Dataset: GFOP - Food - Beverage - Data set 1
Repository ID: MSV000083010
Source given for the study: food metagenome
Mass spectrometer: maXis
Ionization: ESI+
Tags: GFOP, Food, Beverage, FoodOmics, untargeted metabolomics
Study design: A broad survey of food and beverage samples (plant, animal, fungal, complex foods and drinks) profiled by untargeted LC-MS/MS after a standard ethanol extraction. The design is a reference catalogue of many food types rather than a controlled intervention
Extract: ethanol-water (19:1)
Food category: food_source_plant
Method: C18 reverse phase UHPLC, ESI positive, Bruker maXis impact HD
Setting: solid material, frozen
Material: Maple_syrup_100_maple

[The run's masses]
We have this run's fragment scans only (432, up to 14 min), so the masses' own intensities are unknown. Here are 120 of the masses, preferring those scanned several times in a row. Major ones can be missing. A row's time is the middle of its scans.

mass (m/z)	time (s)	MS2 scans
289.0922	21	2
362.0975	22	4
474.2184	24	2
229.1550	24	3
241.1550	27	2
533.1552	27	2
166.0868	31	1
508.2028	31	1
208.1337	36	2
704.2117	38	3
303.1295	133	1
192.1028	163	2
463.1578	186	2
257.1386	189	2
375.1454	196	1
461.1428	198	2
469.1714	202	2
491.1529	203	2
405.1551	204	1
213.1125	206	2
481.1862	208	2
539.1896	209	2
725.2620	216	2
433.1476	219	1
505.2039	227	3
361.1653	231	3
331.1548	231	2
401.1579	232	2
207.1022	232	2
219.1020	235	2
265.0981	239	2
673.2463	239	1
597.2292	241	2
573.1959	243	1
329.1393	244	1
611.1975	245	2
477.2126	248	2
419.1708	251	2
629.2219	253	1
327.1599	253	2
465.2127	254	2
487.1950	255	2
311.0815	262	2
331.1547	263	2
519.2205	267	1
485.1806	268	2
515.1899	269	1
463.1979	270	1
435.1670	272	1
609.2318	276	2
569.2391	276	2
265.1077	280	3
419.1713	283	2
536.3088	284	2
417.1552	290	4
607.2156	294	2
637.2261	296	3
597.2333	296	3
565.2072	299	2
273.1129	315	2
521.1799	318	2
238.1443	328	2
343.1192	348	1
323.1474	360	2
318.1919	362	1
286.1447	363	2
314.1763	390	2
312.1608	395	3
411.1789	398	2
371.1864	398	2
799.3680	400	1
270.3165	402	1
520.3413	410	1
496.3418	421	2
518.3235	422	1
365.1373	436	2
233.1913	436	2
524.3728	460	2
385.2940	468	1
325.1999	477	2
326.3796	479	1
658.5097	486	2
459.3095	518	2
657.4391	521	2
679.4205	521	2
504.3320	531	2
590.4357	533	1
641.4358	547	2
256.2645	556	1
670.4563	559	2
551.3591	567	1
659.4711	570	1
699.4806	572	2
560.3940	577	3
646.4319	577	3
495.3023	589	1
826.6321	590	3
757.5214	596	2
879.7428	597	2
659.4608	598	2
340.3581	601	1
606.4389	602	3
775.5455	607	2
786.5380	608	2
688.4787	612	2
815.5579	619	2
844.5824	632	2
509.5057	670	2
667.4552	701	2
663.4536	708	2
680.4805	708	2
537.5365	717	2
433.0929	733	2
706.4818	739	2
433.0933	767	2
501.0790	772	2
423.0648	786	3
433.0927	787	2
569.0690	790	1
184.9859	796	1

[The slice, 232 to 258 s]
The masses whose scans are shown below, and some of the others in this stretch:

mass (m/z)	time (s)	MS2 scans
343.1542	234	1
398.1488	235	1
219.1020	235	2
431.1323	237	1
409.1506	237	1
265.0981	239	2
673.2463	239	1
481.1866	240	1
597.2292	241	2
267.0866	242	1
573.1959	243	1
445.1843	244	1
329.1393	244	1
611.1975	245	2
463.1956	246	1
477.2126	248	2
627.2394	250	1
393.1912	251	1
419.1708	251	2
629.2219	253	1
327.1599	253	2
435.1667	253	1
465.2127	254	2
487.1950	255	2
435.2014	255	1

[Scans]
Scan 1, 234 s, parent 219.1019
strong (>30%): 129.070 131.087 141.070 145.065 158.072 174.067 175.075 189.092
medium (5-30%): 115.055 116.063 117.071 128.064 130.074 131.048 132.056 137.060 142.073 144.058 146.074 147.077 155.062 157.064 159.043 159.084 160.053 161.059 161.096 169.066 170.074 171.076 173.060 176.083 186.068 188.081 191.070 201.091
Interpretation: C13H15O3+; most likely C13H16O4 as [M+H-H2O]+. No structure assigned. A better scan would help confirm this.
Candidates for C13H16O4 [M+H-H2O]+, with the chance of each:
36% COc1cc(C2OCC3COCC32)ccc1O
13% COc1cc(C23COCC2COC3)ccc1O
51% something else
Fragment ions:
115.055 C9H7+
117.071 C9H9+
129.070 C10H9+
131.087 C10H11+
137.060 C8H9O2+
141.070 C11H9+
144.058 C10H8O+•
145.065 C10H9O+
146.074 C10H10O+•
158.072 C11H10O+•
160.053 C10H8O2+•
169.066 C12H9O+
173.060 C11H9O2+
176.083 C11H12O2+•
186.068 C12H10O2+•
189.092 C12H13O2+
191.070 C11H11O3+
201.091 C13H13O2+

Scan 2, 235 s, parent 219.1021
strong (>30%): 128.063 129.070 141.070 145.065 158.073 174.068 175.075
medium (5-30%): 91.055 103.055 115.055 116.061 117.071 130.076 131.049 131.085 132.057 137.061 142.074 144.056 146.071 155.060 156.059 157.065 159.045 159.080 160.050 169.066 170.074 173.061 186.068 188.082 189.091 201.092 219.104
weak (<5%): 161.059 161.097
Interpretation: The ion is C13H15O3+.
Fragment ions:
91.055 C7H7+
103.055 C8H7+
115.055 C9H7+
117.071 C9H9+
128.063 C10H8+•
129.070 C10H9+
131.049 C9H7O+
137.061 C8H9O2+
141.070 C11H9+
145.065 C10H9O+
157.065 C11H9O+
158.073 C11H10O+•
159.045 C10H7O2+
161.097 C11H13O+
169.066 C12H9O+
170.074 C12H10O+•
173.061 C11H9O2+
174.068 C11H10O2+•
186.068 C12H10O2+•
189.091 C12H13O2+
201.092 C13H13O2+
219.104 precursor

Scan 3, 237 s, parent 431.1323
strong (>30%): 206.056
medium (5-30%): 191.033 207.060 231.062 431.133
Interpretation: C20H24NaO9+; most likely C20H24O9 as [M+Na]+. No structure assigned.
Candidates for C20H24O9 [M+Na]+, with the chance of each:
14% COc1cc(C(=O)C(CO)Oc2c(OC)cc(CO)cc2OC)cc(OC)c1O (in silico)
86% something else
Fragment ions:
191.033 C8H8NaO4+
206.056 C9H11NaO4+•
431.133 precursor

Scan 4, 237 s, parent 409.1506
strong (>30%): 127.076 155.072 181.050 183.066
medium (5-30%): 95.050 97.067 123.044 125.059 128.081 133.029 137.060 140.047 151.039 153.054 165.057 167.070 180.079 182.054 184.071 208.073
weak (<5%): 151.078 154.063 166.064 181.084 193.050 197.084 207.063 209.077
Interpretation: Elutes with scan 3, and the two masses fit one molecule, C20H24O9, as [M+Na]+ there and [M+H]+ here. So this ion is probably C20H25O9+.
Candidates for C20H24O9 [M+H]+, with the chance of each:
11% COc1cc(C(=O)C(CO)Oc2c(OC)cc(CO)cc2OC)cc(OC)c1O (in silico)
89% something else
Fragment ions:
95.050 C6H7O+
123.044 C7H7O2+
125.059 C7H9O2+
127.076 C7H11O2+
133.029 C8H5O2+
137.060 C8H9O2+
151.039 C8H7O3+
153.054 C8H9O3+
155.072 C8H11O3+
167.070 C9H11O3+
180.079 C10H12O3+•
181.050 C9H9O4+
183.066 C9H11O4+
193.050 C10H9O4+

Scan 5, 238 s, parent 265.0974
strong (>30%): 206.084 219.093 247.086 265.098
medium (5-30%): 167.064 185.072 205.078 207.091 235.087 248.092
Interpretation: Ion formula probably C16H13N2O2+. This spectrum alone may not be enough to confirm it.
Candidates for C16H12N2O2 [M+H]+, with the chance of each:
25% Perlolyrine, OCc1ccc(-c2nccc3c2[nH]c2ccccc23)o1
17% [2-(9H-pyrido[3,4-b]indol-1-yl)furan-3-yl]methanol, OCc1ccoc1-c1nccc2c1[nH]c1ccccc12
5% OCc1ccc(-c2nccc3[nH]c4ccccc4c23)o1
53% something else
Fragment ions:
185.072 C11H9N2O+
206.084 C14H10N2+•
219.093 C15H11N2+
235.087 C15H11N2O+
265.098 precursor

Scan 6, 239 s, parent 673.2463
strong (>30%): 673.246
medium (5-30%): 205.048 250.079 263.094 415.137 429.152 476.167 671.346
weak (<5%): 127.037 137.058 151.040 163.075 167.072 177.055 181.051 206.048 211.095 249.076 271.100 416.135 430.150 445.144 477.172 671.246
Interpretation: C32H42NaO14+; most likely C32H42O14 as [M+Na]+. No structure assigned.
Candidates for C32H42O14 [M+Na]+, with the chance of each:
34% COc1cc(C(O)C(CO)Oc2c(OC)cc(C(O)C(CO)Oc3c(OC)cc(CC(O)CO)cc3OC)cc2OC)ccc1O
5% COc1cc(C(O)C(CO)Oc2c(OC)cc(C(O)C(CO)Oc3c(OC)cc(C(C)O)cc3OC)cc2OC)cc(OC)c1O (in silico)
61% something else
Fragment ions:
127.037 C4H8NaO3+
137.058 C6H10NaO2+
151.040 C8H7O3+
177.055 C10H9O3+
181.051 C9H9O4+
205.048 C9H10NaO4+
211.095 C9H16NaO4+
249.076 C13H13O5+
263.094 C14H15O5+
415.137 C20H24NaO8+
476.167 C22H29NaO10+•
673.246 precursor

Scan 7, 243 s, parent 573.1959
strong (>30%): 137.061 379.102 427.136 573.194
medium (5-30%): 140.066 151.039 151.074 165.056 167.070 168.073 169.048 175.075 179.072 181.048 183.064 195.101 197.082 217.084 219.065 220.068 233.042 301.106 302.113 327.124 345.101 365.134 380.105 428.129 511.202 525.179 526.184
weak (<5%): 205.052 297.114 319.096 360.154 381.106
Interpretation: C27H34NaO12+; most likely C27H34O12 as [M+Na]+. No structure assigned.
Fragment ions:
137.061 C8H9O2+
151.039 C8H7O3+
151.074 C7H12NaO2+
165.056 C9H9O3+
167.070 C9H11O3+
169.048 C6H10NaO4+
175.075 C9H12NaO2+
179.072 C10H11O3+
181.048 C7H10NaO4+
183.064 C7H12NaO4+
195.101 C9H16NaO3+
197.082 C10H13O4+
217.084 C11H14NaO3+
233.042 C10H10NaO5+
297.114 C18H17O4+
301.106 C15H18NaO5+
319.096 C18H16NaO4+
327.124 C19H19O5+
379.102 C16H20NaO9+
573.194 precursor

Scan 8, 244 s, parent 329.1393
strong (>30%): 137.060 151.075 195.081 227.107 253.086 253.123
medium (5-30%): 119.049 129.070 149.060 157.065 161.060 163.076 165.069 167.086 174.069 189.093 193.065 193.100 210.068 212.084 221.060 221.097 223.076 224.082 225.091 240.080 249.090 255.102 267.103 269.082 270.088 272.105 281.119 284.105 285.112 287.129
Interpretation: Ion formula probably C19H21O5+.
Fragment ions:
119.049 C8H7O+
129.070 C10H9+
137.060 C8H9O2+
149.060 C9H9O2+
151.075 C9H11O2+
157.065 C11H9O+
161.060 C10H9O2+
163.076 C10H11O2+
167.086 C13H11+
189.093 C12H13O2+
193.065 C14H9O+
195.081 C14H11O+
221.097 C16H13O+
223.076 C15H11O2+
227.107 C15H15O2+
253.086 C16H13O3+
253.123 C17H17O2+
255.102 C16H15O3+
267.103 C17H15O3+
269.082 C16H13O4+
272.105 C16H16O4+•
281.119 C18H17O3+
285.112 C17H17O4+
287.129 C17H19O4+

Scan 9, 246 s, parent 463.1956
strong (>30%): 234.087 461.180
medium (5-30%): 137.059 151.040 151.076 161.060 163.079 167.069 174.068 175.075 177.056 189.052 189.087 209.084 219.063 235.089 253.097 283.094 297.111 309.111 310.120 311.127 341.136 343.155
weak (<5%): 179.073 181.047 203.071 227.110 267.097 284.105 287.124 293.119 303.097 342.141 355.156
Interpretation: Ion formula probably C22H32NaO9+. This ion alone may not settle the call.
Fragment ions:
137.059 C6H10NaO2+
151.040 C8H7O3+
151.076 C9H11O2+
161.060 C10H9O2+
167.069 C7H12NaO3+
175.075 C11H11O2+
177.056 C10H9O3+
203.071 C12H11O3+
219.063 C10H12NaO4+
234.087 C11H15NaO4+•
293.119 C19H17O3+
297.111 C16H18NaO4+
311.127 C17H20NaO4+
343.155 C20H23O5+
355.156 C21H23O5+

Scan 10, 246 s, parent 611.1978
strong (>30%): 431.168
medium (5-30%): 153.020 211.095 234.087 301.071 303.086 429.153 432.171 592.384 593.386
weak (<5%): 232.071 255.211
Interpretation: The ion is C28H35O15+. A better scan would help confirm this.

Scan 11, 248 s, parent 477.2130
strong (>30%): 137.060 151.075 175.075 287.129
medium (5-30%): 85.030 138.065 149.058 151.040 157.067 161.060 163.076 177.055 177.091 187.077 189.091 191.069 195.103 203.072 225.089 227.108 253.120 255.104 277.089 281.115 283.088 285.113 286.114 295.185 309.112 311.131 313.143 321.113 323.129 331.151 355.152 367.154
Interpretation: C25H33O9+; most likely C25H32O9 as [M+H]+. No structure assigned.
Fragment ions:
137.060 C8H9O2+
151.040 C8H7O3+
151.075 C9H11O2+
161.060 C10H9O2+
163.076 C10H11O2+
177.055 C10H9O3+
187.077 C12H11O2+
195.103 C11H15O3+
203.072 C12H11O3+
227.108 C15H15O2+
255.104 C16H15O3+
285.113 C17H17O4+
287.129 C17H19O4+
311.131 C19H19O4+

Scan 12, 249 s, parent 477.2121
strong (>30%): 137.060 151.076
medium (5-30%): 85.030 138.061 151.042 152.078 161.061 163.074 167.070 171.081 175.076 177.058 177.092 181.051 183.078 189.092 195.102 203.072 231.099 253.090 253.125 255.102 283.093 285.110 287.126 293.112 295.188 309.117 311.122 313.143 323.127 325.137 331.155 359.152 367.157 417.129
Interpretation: C25H33O9+; most likely C25H32O9 as [M+H]+. No structure assigned.
Fragment ions:
85.030 C4H5O2+
137.060 C8H9O2+
151.076 C9H11O2+
161.061 C10H9O2+
167.070 C9H11O3+
171.081 C12H11O+
175.076 C11H11O2+
177.092 C11H13O2+
181.051 C9H9O4+
189.092 C12H13O2+
195.102 C11H15O3+
203.072 C12H11O3+
255.102 C16H15O3+
331.155 C19H23O5+
359.152 C20H23O6+
367.157 C22H23O5+

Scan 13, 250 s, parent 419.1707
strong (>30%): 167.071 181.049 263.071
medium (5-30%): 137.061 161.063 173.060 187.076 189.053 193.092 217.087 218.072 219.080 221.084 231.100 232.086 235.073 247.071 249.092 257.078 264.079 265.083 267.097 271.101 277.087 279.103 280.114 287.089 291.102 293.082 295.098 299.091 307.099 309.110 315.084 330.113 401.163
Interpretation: The ion is C22H27O8+. A better scan would help confirm this.

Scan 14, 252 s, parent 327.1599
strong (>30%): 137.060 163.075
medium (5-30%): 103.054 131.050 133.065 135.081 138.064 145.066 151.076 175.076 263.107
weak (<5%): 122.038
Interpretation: The ion is C20H23O4+.
Fragment ions:
103.054 C8H7+
131.050 C9H7O+
133.065 C9H9O+
135.081 C9H11O+
137.060 C8H9O2+
145.066 C10H9O+
151.076 C9H11O2+
175.076 C11H11O2+

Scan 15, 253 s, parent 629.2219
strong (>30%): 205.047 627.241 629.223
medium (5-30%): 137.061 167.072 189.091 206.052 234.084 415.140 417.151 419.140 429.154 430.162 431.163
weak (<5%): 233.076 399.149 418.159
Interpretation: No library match. No formula scored well. Fragments with one fitting formula: 167.072 C9H11O3+, 137.061 C8H9O2+.

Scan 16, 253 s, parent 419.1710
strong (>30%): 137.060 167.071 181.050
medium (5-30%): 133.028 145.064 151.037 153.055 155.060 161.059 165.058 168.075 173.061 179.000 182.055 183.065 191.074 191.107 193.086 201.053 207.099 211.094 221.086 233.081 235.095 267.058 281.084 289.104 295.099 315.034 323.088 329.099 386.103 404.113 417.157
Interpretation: C22H27O8+; most likely C22H26O8 as [M+H]+. No structure assigned. Likely class: Furanoid lignans.
Candidates for C22H26O8 [M+H]+, with the chance of each:
28% syringaresinol, COc1cc(C2OCC3C(c4cc(OC)c(O)c(OC)c4)OCC23)cc(OC)c1O
72% something else
Fragment ions:
137.060 C8H9O2+
153.055 C8H9O3+
167.071 C9H11O3+
173.061 C11H9O2+
181.050 C9H9O4+
193.086 C11H13O3+

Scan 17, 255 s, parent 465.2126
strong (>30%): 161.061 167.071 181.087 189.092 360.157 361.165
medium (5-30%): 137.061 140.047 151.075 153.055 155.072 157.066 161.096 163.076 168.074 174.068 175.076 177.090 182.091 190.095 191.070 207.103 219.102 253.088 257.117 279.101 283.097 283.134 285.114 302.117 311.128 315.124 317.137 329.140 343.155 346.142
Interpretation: C24H33O9+; most likely C24H32O9 as [M+H]+. No structure assigned.
Fragment ions:
137.061 C8H9O2+
153.055 C8H9O3+
155.072 C8H11O3+
157.066 C11H9O+
161.061 C10H9O2+
163.076 C10H11O2+
167.071 C9H11O3+
175.076 C11H11O2+
181.087 C10H13O3+
189.092 C12H13O2+
207.103 C12H15O3+
253.088 C16H13O3+
257.117 C16H17O3+
283.134 C18H19O3+
285.114 C17H17O4+
315.124 C18H19O5+
329.140 C19H21O5+
343.155 C20H23O5+
346.142 C19H22O6+•
360.157 C20H24O6+•
361.165 C20H25O6+

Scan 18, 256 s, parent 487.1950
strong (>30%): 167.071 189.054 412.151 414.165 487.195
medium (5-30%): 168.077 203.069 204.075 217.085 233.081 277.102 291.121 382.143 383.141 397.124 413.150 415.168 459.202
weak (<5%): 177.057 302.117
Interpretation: Comes out with scan 17, and the two masses fit one molecule, C24H32O9, as [M+H]+ there and [M+Na]+ here. The ion is then C24H32NaO9+.
Candidates for C24H32O9 [M+Na]+, with the chance of each:
13% COc1cc(C2Oc3c(OC)cc(CCCO)cc3C2CO)cc(OC)c1OC(CO)CO
3% COCC(Cc1cc(OC)c(O)c(OC)c1)C(O)(COC)Cc1cc(OC)c2c(c1)OCO2 (in silico)
84% something else
Fragment ions:
167.071 C9H11O3+
189.054 C9H10NaO3+
203.069 C10H12NaO3+
217.085 C11H14NaO3+
233.081 C11H14NaO4+
291.121 C14H20NaO5+
382.143 C22H22O6+•
412.151 C21H25NaO7+•
414.165 C21H27NaO7+•
459.202 C23H32NaO8+
487.195 precursor

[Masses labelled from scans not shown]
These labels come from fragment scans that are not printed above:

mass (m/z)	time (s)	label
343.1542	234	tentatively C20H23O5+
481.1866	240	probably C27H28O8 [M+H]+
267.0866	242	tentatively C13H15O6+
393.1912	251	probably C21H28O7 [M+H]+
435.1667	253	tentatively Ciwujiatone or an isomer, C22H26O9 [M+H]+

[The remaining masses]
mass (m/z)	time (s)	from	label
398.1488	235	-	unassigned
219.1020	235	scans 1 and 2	probably C13H16O4 [M+H-H2O]+
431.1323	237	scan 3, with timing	probably [M+Na]+ of the molecule that gives 409.1506 (C20H24O9)
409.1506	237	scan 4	probably C20H24O9 [M+H]+
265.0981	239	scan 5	tentatively C16H13N2O2+
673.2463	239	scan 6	probably C32H42O14 [M+Na]+
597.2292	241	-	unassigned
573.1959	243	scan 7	probably C27H34O12 [M+Na]+
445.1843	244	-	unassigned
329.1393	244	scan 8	tentatively C19H21O5+
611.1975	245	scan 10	probably C28H35O15+
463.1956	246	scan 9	tentatively C22H32NaO9+
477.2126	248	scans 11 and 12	probably C25H32O9 [M+H]+
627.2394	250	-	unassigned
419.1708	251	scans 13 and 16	probably C22H26O8 [M+H]+
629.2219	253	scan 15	unassigned
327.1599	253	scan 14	C20H23O4+
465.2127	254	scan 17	probably C24H32O9 [M+H]+
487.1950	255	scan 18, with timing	probably [M+Na]+ of the molecule that gives 465.2127 (C24H32O9)
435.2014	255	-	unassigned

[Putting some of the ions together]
- At 237 s, 2 masses probably come from one molecule, C20H24O9: 409.1506 [M+H]+ and 431.1323 [M+Na]+.
- At 254 s, 2 masses probably come from one molecule, C24H32O9: 465.2127 [M+H]+ and 487.1950 [M+Na]+.